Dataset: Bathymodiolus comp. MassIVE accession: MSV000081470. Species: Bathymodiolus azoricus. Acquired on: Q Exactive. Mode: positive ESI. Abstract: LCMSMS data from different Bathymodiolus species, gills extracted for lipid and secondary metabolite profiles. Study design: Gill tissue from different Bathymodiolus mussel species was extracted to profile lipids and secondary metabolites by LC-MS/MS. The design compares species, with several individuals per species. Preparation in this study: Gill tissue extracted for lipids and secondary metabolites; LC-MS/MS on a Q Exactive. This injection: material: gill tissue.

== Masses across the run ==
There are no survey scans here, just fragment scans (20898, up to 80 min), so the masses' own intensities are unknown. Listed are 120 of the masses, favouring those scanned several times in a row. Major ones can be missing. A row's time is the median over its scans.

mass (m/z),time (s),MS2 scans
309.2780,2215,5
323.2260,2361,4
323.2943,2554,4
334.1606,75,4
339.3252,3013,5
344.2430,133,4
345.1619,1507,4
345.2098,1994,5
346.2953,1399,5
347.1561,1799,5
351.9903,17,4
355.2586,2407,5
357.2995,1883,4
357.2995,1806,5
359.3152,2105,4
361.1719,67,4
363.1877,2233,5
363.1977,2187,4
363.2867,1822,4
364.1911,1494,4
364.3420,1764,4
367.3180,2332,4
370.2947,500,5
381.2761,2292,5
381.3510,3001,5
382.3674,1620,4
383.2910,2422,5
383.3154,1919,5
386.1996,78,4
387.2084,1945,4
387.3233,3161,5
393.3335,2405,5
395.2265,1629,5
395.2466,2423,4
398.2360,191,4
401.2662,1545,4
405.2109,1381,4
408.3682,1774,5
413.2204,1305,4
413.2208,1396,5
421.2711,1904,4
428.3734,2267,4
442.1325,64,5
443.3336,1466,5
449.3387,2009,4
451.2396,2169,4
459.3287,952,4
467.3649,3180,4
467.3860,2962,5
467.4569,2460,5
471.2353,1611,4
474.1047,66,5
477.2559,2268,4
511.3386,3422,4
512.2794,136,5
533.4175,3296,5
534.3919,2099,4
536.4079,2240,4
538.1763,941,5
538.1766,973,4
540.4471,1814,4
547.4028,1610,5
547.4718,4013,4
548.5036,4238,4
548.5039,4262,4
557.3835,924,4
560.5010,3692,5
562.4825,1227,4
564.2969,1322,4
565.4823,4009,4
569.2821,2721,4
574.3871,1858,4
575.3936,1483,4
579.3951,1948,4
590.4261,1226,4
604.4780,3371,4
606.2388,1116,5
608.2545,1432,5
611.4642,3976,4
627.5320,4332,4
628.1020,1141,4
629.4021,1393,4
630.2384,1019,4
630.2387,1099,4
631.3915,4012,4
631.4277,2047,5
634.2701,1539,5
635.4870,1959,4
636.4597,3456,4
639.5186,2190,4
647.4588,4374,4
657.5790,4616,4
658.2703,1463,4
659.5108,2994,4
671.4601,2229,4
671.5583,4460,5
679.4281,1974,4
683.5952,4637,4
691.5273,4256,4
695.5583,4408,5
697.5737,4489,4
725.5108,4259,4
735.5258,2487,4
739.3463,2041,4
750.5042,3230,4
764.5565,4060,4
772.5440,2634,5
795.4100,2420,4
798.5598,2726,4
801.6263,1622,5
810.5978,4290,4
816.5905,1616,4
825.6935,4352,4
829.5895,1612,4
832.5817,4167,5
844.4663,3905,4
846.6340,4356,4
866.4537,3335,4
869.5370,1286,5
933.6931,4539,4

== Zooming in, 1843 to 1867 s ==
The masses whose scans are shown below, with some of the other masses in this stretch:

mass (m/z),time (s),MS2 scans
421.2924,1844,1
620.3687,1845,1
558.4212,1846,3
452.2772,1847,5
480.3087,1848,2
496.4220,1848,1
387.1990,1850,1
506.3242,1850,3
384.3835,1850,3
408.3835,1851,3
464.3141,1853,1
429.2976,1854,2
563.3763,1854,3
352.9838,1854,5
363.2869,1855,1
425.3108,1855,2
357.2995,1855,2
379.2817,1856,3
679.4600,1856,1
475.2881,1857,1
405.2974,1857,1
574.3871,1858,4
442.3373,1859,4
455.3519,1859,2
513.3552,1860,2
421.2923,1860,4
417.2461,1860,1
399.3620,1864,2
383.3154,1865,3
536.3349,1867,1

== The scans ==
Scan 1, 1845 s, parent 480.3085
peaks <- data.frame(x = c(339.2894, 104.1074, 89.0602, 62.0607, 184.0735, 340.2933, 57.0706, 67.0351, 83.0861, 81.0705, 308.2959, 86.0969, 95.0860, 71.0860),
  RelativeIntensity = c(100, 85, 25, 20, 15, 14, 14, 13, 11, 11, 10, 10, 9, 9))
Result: Composition C23H47NO7P+; not identified further. (p = 1.00). Class: Glycerophospholipids.
Assigned peaks: 57.0706: C4H9+ | 62.0607: C2H8NO+ | 71.0860: C5H11+ | 81.0705: C6H9+ | 83.0861: C6H11+ | 86.0969: C5H12N+ | 89.0602: C4H9O2+ | 95.0860: C7H11+ | 104.1074: C5H14NO+ | 184.0735: C5H15NO4P+ | 308.2959: C20H38NO+ | 339.2894: C21H39O3+

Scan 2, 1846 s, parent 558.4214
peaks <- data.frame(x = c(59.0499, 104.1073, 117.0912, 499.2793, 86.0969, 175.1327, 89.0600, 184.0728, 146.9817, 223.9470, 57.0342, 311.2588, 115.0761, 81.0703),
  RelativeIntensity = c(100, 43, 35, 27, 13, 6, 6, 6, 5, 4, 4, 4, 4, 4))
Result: Composition C27H60NO10+; not identified further. (p = 0.96). Class: Organooxygen compounds.
Assigned peaks: 57.0342: C3H5O+ | 59.0499: C3H7O+ | 89.0600: C4H9O2+ | 117.0912: C6H13O2+ | 175.1327: C9H19O3+

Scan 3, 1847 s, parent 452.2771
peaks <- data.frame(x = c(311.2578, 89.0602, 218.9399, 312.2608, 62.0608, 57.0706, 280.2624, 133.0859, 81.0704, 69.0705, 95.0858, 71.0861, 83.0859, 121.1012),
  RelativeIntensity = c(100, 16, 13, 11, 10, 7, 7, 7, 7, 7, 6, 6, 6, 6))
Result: Fragments are those of a lysophosphatidylethanolamine. Mass fits LPE 16:1, C21H42NO7P, as [M+H]+. Double-bond position and branching are not determined.
Assigned peaks: 57.0706: C4H9+ | 62.0608: C2H8NO+ | 69.0705: C5H9+ | 71.0861: C5H11+ | 81.0704: C6H9+ | 83.0859: C6H11+ | 89.0602: C4H9O2+ | 95.0858: C7H11+ | 121.1012: C9H13+ | 133.0859: C6H13O3+ | 311.2578: C19H35O3+

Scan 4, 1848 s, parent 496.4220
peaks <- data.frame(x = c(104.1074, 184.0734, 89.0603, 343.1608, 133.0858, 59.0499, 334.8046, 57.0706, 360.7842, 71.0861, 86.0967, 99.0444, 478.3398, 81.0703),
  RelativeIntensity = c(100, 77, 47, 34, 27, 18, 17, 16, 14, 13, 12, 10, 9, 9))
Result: By mass alone: 104.1074 C5H14NO+, 99.0444 C5H7O2+, 89.0603 C4H9O2+, 86.0967 C5H12N+, 81.0703 C6H9+, 71.0861 C5H11+, 59.0499 C3H7O+, 57.0706 C4H9+. Often a marker: 104.1074 (choline), 89.0603 (polyethylene glycol unit); isomers are possible. No formula scored well. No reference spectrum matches.

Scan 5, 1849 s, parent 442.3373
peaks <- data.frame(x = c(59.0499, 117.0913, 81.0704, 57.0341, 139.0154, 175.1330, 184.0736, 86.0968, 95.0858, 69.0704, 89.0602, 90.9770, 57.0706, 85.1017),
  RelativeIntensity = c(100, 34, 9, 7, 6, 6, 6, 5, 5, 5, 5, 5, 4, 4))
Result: [M+NH4]+ of C21H44O8: PPG (7), CC(O)COC(C)COC(C)COC(C)COC(C)COC(C)COC(C)CO, or an isomer much like it. (p = 0.90).
Structure candidates for C21H44O8 [M+NH4]+, most likely first: PPG (7), CC(O)COC(C)COC(C)COC(C)COC(C)COC(C)COC(C)CO, p=33% | CC(O)COCC(C)OCC(C)OCC(C)OCC(C)OCC(C)OCC(C)O, p=6% | other, p=61%
Assigned peaks: 57.0341: C3H5O+ | 57.0706: C4H9+ | 59.0499: C3H7O+ | 69.0704: C5H9+ | 81.0704: C6H9+ | 85.1017: C6H13+ | 89.0602: C4H9O2+ | 95.0858: C7H11+ | 117.0913: C6H13O2+ | 175.1330: C9H19O3+

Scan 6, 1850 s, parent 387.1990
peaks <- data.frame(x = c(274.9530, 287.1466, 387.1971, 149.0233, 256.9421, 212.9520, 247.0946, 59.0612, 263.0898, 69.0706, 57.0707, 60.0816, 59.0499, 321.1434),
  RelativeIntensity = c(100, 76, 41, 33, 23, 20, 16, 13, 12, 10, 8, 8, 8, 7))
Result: By mass alone: 69.0706 C5H9+, 60.0816 C3H10N+, 59.0499 C3H7O+, 57.0707 C4H9+. No formula scored well. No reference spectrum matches.

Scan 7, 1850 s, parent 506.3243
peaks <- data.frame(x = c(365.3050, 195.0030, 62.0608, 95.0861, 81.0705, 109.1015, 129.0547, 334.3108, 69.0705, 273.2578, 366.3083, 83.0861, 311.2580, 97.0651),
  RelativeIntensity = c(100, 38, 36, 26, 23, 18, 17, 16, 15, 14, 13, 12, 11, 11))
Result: lysophosphatidylethanolamine; LPE 20:2; C25H48NO7P; [M+H]+. Double-bond position and branching are not determined.
Assigned peaks: 62.0608: C2H8NO+ | 69.0705: C5H9+ | 81.0705: C6H9+ | 83.0861: C6H11+ | 95.0861: C7H11+ | 97.0651: C6H9O+ | 109.1015: C8H13+ | 129.0547: C6H9O3+ | 273.2578: C20H33+ | 311.2580: C19H35O3+ | 334.3108: C22H40NO+ | 365.3050: C23H41O3+

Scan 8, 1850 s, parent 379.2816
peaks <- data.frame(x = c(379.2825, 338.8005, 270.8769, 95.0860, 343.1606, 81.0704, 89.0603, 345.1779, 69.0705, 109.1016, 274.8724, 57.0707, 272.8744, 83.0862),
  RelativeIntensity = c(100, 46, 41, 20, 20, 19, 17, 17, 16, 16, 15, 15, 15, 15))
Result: Ion C21H40NaO4+, likely [M+Na]+ of C21H40O4; structure open.

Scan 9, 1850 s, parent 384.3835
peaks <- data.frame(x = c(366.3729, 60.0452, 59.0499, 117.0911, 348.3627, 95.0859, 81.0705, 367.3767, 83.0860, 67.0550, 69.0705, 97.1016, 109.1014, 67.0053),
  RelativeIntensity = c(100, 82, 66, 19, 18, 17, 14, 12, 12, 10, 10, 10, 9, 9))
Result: Ion C24H50NO2+, likely [M+H]+ of C24H49NO2; structure open. (p = 0.94).
Assigned peaks: 59.0499: C3H7O+ | 60.0452: C2H6NO+ | 67.0550: C5H7+ | 69.0705: C5H9+ | 81.0705: C6H9+ | 83.0860: C6H11+ | 95.0859: C7H11+ | 97.1016: C7H13+ | 109.1014: C8H13+ | 117.0911: C6H13O2+ | 348.3627: C24H46N+ | 366.3729: C24H48NO+

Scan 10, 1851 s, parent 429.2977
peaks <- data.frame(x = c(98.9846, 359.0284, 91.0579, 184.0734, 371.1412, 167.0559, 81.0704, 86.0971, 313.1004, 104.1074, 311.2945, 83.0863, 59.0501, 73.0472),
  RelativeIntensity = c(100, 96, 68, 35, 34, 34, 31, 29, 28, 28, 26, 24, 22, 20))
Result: By mass alone: 104.1074 C5H14NO+, 86.0971 C5H12N+, 83.0863 C6H11+, 81.0704 C6H9+. Often a marker: 104.1074 (choline); isomers are possible. No formula scored well. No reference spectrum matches.

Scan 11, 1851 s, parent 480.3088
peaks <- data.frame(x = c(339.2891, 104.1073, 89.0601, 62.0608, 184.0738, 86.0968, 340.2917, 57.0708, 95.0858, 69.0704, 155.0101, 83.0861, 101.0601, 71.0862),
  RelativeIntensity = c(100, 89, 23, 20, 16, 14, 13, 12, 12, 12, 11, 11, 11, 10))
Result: Composition C23H47NO7P+; not identified further. (p = 1.00). Class: Glycerophospholipids.
Assigned peaks: 57.0708: C4H9+ | 62.0608: C2H8NO+ | 69.0704: C5H9+ | 71.0862: C5H11+ | 83.0861: C6H11+ | 86.0968: C5H12N+ | 89.0601: C4H9O2+ | 95.0858: C7H11+ | 101.0601: C5H9O2+ | 104.1073: C5H14NO+ | 155.0101: C3H8O5P+ | 184.0738: C5H15NO4P+ | 339.2891: C21H39O3+

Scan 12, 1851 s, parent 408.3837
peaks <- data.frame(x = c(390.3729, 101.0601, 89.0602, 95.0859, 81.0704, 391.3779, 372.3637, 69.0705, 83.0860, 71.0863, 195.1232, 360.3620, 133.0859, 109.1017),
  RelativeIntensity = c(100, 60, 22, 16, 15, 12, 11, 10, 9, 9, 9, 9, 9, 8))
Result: Tentative composition C26H50NO2+. (p = 0.78).
Assigned peaks: 69.0705: C5H9+ | 71.0863: C5H11+ | 81.0704: C6H9+ | 83.0860: C6H11+ | 95.0859: C7H11+ | 101.0601: C5H9O2+ | 109.1017: C8H13+ | 360.3620: C25H46N+ | 372.3637: C26H46N+ | 390.3729: C26H48NO+

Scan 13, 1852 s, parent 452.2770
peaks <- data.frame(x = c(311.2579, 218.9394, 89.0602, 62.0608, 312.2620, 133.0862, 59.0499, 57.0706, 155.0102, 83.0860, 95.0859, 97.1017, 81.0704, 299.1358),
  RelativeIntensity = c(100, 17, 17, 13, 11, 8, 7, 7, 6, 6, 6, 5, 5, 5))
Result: Lipid: LPE 16:1 (C21H42NO7P, [M+H]+).
Assigned peaks: 57.0706: C4H9+ | 59.0499: C3H7O+ | 62.0608: C2H8NO+ | 81.0704: C6H9+ | 83.0860: C6H11+ | 89.0602: C4H9O2+ | 95.0859: C7H11+ | 97.1017: C7H13+ | 133.0862: C6H13O3+ | 155.0102: C3H8O5P+ | 311.2579: C19H35O3+

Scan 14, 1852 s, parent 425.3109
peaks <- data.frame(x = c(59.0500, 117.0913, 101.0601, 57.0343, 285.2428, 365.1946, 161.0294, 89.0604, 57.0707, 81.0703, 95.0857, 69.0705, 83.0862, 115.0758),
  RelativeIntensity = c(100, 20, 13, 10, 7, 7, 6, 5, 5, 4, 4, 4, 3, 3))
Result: Formula C21H44O8, ion [M+H]+. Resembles PPG (7) (CC(O)COC(C)COC(C)COC(C)COC(C)COC(C)COC(C)CO) but not peak for peak; possibly an isomer. Belongs to Organic oxygen compounds > Organooxygen compounds.
Assigned peaks: 57.0343: C3H5O+ | 59.0500: C3H7O+ | 89.0604: C4H9O2+ | 115.0758: C6H11O2+ | 117.0913: C6H13O2+

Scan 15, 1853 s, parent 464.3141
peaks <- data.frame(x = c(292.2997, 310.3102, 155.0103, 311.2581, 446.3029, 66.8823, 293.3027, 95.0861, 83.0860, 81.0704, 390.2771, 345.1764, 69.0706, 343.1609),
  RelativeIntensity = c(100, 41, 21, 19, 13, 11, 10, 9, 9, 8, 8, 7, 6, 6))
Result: Level 3: C23H46NO6P | [M+H]+ | LPE O-18:2 or isomer. The chain is known only by its carbons and double bonds. Belongs to ether lysophosphatidylethanolamine.
Assigned peaks: 81.0704: C6H9+ | 83.0860: C6H11+ | 95.0861: C7H11+ | 155.0103: C3H8O5P+ | 292.2997: C20H38N+ | 310.3102: C20H40NO+ | 390.2771: C20H41NO4P+ | 446.3029: C23H45NO5P+

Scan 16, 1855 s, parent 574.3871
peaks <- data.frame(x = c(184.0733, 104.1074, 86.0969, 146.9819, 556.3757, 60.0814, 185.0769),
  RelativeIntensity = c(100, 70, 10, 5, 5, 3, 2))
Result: Ion C30H57NO7P+, likely [M+H]+ of C30H56NO7P; structure open. (p = 0.96). Class: Glycerophospholipids.
Assigned peaks: 86.0969: C5H12N+ | 104.1074: C5H14NO+ | 184.0733: C5H15NO4P+ | 556.3757: C30H55NO6P+

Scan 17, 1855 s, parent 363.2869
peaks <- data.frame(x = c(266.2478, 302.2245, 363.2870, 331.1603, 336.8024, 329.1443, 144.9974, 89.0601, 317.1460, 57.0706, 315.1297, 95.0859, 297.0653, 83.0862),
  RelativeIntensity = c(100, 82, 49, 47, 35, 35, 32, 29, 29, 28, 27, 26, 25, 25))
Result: By mass alone: 95.0859 C7H11+, 89.0601 C4H9O2+, 83.0862 C6H11+, 57.0706 C4H9+. Often a marker: 89.0601 (polyethylene glycol unit); isomers are possible. No formula scored well. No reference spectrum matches.

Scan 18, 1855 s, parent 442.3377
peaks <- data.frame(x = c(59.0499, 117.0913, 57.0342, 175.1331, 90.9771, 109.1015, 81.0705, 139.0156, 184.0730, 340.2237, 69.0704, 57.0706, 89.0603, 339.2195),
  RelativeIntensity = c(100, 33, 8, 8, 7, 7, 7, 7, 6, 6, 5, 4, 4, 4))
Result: [M+NH4]+ of C21H44O8: PPG (7), CC(O)COC(C)COC(C)COC(C)COC(C)COC(C)COC(C)CO, or an isomer much like it. (p = 0.90). Class: Organooxygen compounds.
Structure candidates for C21H44O8 [M+NH4]+, most likely first: PPG (7), CC(O)COC(C)COC(C)COC(C)COC(C)COC(C)COC(C)CO, p=33% | CC(O)COCC(C)OCC(C)OCC(C)OCC(C)OCC(C)OCC(C)O, p=6% | other, p=61%
Assigned peaks: 57.0342: C3H5O+ | 57.0706: C4H9+ | 59.0499: C3H7O+ | 69.0704: C5H9+ | 81.0705: C6H9+ | 89.0603: C4H9O2+ | 109.1015: C8H13+ | 117.0913: C6H13O2+ | 175.1331: C9H19O3+

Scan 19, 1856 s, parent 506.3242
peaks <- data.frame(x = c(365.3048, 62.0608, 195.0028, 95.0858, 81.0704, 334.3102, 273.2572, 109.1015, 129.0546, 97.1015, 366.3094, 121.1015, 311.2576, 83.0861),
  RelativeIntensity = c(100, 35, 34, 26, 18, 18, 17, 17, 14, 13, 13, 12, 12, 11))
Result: Fragments are those of a lysophosphatidylethanolamine. Mass fits LPE 20:2, C25H48NO7P, as [M+H]+.
Assigned peaks: 62.0608: C2H8NO+ | 81.0704: C6H9+ | 83.0861: C6H11+ | 95.0858: C7H11+ | 97.1015: C7H13+ | 109.1015: C8H13+ | 121.1015: C9H13+ | 129.0546: C6H9O3+ | 311.2576: C19H35O3+ | 334.3102: C22H40NO+ | 365.3048: C23H41O3+

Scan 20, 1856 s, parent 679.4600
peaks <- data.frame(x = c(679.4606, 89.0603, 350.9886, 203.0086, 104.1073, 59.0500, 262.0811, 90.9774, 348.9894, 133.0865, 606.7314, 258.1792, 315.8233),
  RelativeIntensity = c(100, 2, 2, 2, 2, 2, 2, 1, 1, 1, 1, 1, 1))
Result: Tentative composition C33H68NaO12+. Another ion of the same compound would help confirm this.

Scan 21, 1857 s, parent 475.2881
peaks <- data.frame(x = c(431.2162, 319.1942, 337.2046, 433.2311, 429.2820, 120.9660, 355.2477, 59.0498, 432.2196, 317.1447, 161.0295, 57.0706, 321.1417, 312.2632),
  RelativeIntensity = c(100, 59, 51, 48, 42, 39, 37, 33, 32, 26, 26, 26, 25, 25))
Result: By mass alone: 59.0498 C3H7O+, 57.0706 C4H9+. No formula scored well. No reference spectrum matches.

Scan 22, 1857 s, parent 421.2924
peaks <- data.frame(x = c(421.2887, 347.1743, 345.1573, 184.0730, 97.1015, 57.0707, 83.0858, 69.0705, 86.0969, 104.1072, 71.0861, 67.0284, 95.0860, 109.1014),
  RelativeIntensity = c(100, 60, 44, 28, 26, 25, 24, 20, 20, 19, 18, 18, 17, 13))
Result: By mass alone: 109.1014 C8H13+, 104.1072 C5H14NO+, 97.1015 C7H13+, 95.0860 C7H11+, 86.0969 C5H12N+, 83.0858 C6H11+, 71.0861 C5H11+, 69.0705 C5H9+, 57.0707 C4H9+. Often a marker: 104.1072 (choline); isomers are possible. No formula scored well. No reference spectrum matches.

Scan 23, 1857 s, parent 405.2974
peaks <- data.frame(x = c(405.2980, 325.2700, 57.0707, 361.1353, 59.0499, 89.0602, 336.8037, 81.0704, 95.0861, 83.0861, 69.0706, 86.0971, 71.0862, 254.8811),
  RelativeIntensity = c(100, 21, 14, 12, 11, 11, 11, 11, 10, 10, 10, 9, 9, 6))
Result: By mass alone: 95.0861 C7H11+, 89.0602 C4H9O2+, 86.0971 C5H12N+, 83.0861 C6H11+, 81.0704 C6H9+, 71.0862 C5H11+, 69.0706 C5H9+, 59.0499 C3H7O+, 57.0707 C4H9+. Often a marker: 89.0602 (polyethylene glycol unit); isomers are possible. No formula scored well. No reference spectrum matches.

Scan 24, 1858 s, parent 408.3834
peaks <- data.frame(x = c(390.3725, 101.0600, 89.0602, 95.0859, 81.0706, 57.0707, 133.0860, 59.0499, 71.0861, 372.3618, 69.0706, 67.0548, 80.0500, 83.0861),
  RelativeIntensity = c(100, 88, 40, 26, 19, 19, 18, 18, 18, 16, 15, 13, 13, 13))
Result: Tentative composition C26H50NO2+. (p = 0.78).
Assigned peaks: 57.0707: C4H9+ | 59.0499: C3H7O+ | 67.0548: C5H7+ | 69.0706: C5H9+ | 71.0861: C5H11+ | 80.0500: C5H6N+ | 81.0706: C6H9+ | 83.0861: C6H11+ | 95.0859: C7H11+ | 101.0600: C5H9O2+ | 390.3725: C26H48NO+

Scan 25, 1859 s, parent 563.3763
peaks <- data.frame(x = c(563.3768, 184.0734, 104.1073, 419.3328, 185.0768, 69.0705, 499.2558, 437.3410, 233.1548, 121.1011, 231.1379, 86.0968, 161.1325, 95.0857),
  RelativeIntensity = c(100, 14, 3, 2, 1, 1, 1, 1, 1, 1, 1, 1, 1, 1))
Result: By mass alone: 121.1011 C9H13+, 104.1073 C5H14NO+, 86.0968 C5H12N+, 69.0705 C5H9+. Often a marker: 104.1073 (choline); isomers are possible. No formula scored well. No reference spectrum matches.

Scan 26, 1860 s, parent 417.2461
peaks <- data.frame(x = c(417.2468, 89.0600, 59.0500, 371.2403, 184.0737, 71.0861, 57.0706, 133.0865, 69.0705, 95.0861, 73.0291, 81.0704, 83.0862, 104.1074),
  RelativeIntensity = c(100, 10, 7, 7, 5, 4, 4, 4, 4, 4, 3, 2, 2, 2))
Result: By mass alone: 133.0865 C6H13O3+, 104.1074 C5H14NO+, 95.0861 C7H11+, 89.0600 C4H9O2+, 83.0862 C6H11+, 81.0704 C6H9+, 73.0291 C3H5O2+, 71.0861 C5H11+, 69.0705 C5H9+, 59.0500 C3H7O+, 57.0706 C4H9+. Often a marker: 133.0865 (polyethylene glycol unit), 104.1074 (choline), 89.0600 (polyethylene glycol unit); isomers are possible. No formula scored well. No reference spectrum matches.

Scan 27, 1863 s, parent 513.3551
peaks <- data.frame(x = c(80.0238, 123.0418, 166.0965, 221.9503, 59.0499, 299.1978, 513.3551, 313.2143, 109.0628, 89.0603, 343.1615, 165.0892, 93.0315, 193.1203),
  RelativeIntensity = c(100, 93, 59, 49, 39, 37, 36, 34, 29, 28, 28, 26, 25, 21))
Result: By mass alone: 89.0603 C4H9O2+, 59.0499 C3H7O+. Often a marker: 89.0603 (polyethylene glycol unit); isomers are possible. No formula scored well. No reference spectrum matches.

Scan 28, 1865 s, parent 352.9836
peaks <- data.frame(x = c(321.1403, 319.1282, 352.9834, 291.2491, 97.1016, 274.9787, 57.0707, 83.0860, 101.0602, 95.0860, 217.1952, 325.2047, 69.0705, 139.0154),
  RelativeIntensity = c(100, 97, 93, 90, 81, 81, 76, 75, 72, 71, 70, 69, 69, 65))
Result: By mass alone: 101.0602 C5H9O2+, 97.1016 C7H13+, 95.0860 C7H11+, 83.0860 C6H11+, 69.0705 C5H9+, 57.0707 C4H9+. No formula scored well. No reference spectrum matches.

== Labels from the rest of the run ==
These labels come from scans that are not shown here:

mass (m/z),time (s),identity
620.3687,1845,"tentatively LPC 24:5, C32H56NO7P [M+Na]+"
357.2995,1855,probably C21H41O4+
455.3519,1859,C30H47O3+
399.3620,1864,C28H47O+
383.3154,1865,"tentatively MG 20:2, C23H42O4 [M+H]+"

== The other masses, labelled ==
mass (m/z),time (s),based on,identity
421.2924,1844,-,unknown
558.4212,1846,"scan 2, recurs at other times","C27H60NO10+ (perhaps background, or a peak's tail)"
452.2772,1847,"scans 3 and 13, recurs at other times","LPE 16:1, C21H42NO7P [M+H]+ (perhaps background, or a peak's tail)"
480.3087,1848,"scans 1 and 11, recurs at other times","C23H47NO7P+ (perhaps background, or a peak's tail)"
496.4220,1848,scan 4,unknown
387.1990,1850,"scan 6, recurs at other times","unknown (perhaps background, or a peak's tail)"
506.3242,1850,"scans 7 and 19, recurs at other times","LPE 20:2, C25H48NO7P [M+H]+ (perhaps background, or a peak's tail)"
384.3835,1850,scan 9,probably C24H49NO2 [M+H]+
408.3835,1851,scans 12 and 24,tentatively C26H50NO2+
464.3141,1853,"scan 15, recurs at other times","tentatively LPE O-18:2 or an isomer, C23H46NO6P [M+H]+ (perhaps background, or a peak's tail)"
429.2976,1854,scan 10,unknown
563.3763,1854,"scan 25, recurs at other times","unknown (perhaps background, or a peak's tail)"
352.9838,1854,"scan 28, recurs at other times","unknown (perhaps background, or a peak's tail)"
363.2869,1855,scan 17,unknown
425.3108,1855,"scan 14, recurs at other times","tentatively PPG (7) or an isomer, C21H44O8 [M+H]+, usually a lab contaminant (perhaps background, or a peak's tail)"
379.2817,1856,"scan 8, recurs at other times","probably C21H40O4 [M+Na]+ (perhaps background, or a peak's tail)"
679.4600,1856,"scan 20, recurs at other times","tentatively C33H68NaO12+ (perhaps background, or a peak's tail)"
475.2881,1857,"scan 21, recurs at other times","unknown (perhaps background, or a peak's tail)"
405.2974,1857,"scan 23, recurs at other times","unknown (perhaps background, or a peak's tail)"
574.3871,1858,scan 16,probably C30H56NO7P [M+H]+
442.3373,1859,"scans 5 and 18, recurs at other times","PPG (7) or an isomer, C21H44O8 [M+NH4]+, usually a lab contaminant (perhaps background, or a peak's tail)"
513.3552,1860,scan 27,unknown
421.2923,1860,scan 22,unknown
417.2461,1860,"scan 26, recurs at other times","unknown (perhaps background, or a peak's tail)"
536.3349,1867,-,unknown